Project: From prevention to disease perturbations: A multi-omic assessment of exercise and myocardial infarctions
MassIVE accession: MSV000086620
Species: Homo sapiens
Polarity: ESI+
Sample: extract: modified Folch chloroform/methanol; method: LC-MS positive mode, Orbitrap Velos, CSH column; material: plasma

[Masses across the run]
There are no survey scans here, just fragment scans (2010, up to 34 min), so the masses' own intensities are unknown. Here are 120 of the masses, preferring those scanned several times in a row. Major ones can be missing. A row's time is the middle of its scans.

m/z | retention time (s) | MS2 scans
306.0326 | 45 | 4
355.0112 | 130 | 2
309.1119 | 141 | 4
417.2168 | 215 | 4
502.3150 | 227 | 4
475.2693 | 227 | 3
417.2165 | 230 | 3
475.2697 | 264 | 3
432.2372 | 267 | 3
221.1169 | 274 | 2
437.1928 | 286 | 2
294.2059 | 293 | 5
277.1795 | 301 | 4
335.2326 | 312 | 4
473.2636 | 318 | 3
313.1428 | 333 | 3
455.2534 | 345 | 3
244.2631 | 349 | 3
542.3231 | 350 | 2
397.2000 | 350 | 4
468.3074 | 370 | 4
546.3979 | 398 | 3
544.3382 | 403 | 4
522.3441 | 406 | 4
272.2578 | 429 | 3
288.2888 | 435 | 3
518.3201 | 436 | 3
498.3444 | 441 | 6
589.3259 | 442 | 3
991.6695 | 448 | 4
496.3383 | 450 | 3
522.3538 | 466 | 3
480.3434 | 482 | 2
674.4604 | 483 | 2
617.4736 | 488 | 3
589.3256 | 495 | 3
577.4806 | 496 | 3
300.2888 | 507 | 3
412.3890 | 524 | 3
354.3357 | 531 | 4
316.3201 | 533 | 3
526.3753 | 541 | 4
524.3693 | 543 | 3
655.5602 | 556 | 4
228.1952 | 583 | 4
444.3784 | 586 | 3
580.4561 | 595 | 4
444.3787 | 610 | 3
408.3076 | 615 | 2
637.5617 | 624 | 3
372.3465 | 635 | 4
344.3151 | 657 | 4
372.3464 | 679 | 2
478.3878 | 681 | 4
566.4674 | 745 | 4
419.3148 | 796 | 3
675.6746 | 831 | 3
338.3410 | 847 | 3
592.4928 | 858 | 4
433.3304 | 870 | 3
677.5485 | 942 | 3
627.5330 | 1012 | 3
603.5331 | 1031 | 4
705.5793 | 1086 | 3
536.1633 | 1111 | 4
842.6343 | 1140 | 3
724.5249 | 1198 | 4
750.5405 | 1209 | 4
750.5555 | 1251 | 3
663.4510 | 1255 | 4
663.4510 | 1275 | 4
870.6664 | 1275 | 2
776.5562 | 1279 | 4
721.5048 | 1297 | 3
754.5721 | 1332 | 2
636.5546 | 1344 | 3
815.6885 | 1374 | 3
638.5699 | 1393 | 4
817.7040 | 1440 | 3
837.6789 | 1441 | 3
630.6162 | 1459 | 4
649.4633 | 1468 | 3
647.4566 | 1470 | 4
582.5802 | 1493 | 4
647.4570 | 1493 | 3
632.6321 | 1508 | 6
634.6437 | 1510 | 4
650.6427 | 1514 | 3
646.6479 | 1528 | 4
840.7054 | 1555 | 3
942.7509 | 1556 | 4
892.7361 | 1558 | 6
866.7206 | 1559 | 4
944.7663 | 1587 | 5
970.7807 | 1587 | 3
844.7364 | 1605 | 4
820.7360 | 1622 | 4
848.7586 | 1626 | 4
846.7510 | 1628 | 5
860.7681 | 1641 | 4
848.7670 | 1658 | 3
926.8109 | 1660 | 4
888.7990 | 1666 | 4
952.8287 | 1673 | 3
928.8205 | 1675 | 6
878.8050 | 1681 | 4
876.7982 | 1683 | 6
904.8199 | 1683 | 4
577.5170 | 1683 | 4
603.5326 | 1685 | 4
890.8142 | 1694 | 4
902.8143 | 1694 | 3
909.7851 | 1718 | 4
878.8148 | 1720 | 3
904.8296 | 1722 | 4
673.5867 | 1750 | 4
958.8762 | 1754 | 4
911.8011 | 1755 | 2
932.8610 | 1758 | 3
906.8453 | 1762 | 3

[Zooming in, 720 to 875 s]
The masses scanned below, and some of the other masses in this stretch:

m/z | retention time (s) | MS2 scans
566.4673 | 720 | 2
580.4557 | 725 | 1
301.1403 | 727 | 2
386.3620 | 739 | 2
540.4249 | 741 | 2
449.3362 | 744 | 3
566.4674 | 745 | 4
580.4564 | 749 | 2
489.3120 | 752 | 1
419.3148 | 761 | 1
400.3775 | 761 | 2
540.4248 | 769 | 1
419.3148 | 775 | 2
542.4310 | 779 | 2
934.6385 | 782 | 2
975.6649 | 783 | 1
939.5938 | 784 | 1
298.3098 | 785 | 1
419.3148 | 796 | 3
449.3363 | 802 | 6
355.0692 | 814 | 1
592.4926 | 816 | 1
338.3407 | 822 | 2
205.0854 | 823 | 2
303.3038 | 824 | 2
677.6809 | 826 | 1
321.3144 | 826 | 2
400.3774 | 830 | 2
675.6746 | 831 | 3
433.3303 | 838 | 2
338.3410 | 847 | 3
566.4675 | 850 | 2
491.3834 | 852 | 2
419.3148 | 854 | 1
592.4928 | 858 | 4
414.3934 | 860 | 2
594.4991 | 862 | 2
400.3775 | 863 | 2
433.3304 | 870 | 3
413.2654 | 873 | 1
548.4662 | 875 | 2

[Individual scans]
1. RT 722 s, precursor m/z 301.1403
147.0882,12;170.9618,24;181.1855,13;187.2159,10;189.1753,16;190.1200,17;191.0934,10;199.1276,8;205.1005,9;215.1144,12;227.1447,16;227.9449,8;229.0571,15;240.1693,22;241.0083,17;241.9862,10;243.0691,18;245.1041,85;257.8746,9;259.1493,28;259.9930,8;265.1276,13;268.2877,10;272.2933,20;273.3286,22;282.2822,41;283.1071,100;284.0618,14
Ion formula C16H22NaO4+; adduct and structure open. This scan alone may not settle the call.

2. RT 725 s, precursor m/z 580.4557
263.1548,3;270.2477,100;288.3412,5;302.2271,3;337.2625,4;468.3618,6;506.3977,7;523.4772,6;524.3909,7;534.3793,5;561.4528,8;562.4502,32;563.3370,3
Tentative composition C34H62NO6+.

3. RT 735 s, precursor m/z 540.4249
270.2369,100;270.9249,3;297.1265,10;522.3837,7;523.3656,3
Tentative composition C31H58NO6+. This scan alone may not settle the call.

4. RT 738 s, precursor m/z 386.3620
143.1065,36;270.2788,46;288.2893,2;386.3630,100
Assigned product ions: 270.2788 C17H36NO+, 143.1065 C8H15O2+. Ion formula C23H48NO3+; adduct and structure open.

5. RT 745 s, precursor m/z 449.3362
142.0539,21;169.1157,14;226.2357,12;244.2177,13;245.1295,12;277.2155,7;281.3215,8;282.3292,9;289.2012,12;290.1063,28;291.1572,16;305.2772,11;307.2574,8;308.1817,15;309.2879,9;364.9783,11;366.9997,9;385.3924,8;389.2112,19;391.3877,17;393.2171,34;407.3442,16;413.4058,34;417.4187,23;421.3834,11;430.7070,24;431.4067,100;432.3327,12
Tentative composition C26H45N2O4+. This scan alone may not settle the call. Some main peaks are unassigned, so the spectrum may be mixed.

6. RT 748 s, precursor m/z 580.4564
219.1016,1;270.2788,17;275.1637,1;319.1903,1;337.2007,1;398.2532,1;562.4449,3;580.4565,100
Tentative composition C34H62NO6+. This scan alone may not settle the call.

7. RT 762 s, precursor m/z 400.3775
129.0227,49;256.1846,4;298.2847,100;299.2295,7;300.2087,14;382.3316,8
Tentative composition C24H50NO3+.

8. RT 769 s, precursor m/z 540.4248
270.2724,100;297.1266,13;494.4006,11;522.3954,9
Tentative composition C31H58NO6+. This scan alone may not settle the call. Some main peaks are unassigned, so the spectrum may be mixed.

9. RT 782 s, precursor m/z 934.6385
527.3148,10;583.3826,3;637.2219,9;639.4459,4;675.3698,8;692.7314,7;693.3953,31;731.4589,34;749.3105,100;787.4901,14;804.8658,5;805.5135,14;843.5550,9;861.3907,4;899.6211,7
Tentative composition C56H88NO10+. This scan alone may not settle the call. Some main peaks are unassigned, so the spectrum may be mixed.

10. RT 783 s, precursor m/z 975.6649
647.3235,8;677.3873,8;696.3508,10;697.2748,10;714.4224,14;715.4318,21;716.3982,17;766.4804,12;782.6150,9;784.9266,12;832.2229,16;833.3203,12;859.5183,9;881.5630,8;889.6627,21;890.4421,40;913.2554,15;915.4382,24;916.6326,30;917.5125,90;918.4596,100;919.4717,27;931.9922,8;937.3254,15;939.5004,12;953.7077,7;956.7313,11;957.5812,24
Tentative composition C58H91N2O10+. Another ion of the same compound would help confirm this. Some main peaks are unassigned, so the spectrum may be mixed.

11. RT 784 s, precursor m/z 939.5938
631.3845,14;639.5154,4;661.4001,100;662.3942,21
Fragment formulas: 639.5154 C36H72NaO7+, 631.3845 C36H55O9+. Tentative composition C56H84NaO10+.

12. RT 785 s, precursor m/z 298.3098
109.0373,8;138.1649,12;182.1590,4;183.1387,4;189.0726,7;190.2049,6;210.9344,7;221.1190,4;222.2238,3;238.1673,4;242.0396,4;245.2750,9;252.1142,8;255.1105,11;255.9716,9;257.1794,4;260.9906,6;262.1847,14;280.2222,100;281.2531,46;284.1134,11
Tentative composition C19H40NO+.

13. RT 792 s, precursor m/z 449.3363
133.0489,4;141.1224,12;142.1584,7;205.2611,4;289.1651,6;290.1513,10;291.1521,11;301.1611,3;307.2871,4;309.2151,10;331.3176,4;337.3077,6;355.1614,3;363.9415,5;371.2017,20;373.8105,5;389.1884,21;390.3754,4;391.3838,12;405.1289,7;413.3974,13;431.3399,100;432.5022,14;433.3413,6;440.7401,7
Tentative composition C26H45N2O4+. This scan alone may not settle the call. Some main peaks are unassigned, so the spectrum may be mixed.

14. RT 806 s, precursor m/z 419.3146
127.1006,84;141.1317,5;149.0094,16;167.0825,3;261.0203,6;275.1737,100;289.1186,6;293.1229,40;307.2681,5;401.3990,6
Ion formula C26H43O4+; adduct and structure open. This scan alone may not settle the call. Some main peaks are unassigned, so the spectrum may be mixed.

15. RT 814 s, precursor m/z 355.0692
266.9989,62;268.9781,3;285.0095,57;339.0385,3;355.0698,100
Likely siloxane background ion.

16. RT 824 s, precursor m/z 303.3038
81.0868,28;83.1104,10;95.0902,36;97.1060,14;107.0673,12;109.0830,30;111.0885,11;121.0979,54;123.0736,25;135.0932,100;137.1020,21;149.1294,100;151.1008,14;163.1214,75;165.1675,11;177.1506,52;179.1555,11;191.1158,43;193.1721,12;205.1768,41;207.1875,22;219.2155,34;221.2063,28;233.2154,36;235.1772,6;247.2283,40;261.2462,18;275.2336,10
Ion formula C22H39+; adduct and structure open. This scan alone may not settle the call. Some main peaks are unassigned, so the spectrum may be mixed.

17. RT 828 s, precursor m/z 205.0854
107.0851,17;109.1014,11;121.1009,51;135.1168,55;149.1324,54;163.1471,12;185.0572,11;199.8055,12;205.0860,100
Tentative composition C12H13O3+. This scan alone may not settle the call.

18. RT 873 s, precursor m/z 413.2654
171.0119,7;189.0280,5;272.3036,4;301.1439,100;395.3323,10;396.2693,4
Tentative composition C24H38NaO4+.

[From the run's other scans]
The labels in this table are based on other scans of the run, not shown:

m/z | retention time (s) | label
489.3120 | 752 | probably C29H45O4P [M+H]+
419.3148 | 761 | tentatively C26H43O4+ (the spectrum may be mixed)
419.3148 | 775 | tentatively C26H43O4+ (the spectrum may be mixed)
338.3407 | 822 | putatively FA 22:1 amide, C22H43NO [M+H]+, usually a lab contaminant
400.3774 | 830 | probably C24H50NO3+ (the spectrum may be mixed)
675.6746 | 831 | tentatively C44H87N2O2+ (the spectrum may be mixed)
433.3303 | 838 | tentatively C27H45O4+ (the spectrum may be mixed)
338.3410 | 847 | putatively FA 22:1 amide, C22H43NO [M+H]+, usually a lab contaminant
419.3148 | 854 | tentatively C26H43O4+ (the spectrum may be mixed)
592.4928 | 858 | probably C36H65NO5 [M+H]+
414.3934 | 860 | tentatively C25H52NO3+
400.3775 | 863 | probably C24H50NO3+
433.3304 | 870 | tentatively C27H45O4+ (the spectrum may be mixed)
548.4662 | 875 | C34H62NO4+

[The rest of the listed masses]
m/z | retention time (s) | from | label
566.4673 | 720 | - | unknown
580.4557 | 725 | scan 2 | tentatively C34H62NO6+
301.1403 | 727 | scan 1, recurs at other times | probably C16H22NaO4+ (perhaps background, or a peak's tail)
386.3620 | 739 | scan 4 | C23H48NO3+
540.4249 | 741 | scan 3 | tentatively C31H58NO6+
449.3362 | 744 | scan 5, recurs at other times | tentatively C26H45N2O4+ (the spectrum may be mixed) (perhaps background, or a peak's tail)
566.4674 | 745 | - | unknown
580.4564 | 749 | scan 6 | tentatively C34H62NO6+
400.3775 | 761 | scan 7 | tentatively C24H50NO3+
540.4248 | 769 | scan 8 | tentatively C31H58NO6+ (the spectrum may be mixed)
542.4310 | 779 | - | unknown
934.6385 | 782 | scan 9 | tentatively C56H88NO10+ (the spectrum may be mixed)
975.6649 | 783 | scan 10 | tentatively C58H91N2O10+ (the spectrum may be mixed)
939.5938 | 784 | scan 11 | tentatively C56H84NaO10+
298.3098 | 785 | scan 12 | tentatively C19H40NO+
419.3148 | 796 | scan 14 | probably C26H43O4+ (the spectrum may be mixed)
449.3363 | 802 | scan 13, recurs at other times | tentatively C26H45N2O4+ (the spectrum may be mixed) (perhaps background, or a peak's tail)
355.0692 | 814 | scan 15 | probably a siloxane background ion
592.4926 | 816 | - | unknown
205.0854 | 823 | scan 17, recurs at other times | tentatively C12H13O3+ (perhaps background, or a peak's tail)
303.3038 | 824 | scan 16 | probably C22H39+ (the spectrum may be mixed)
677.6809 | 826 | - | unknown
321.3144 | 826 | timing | probably [M+H-NH3]+ of the molecule that gives 338.3407 (putatively FA 22:1 amide), usually a lab contaminant
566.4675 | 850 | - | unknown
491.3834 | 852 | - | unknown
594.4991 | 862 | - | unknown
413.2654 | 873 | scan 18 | tentatively C24H38NaO4+

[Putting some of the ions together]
- At 822 s, 2 masses probably come from one molecule, putatively FA 22:1 amide (C22H43NO), usually a lab contaminant: 338.3407 [M+H]+ and 321.3144 [M+H-NH3]+.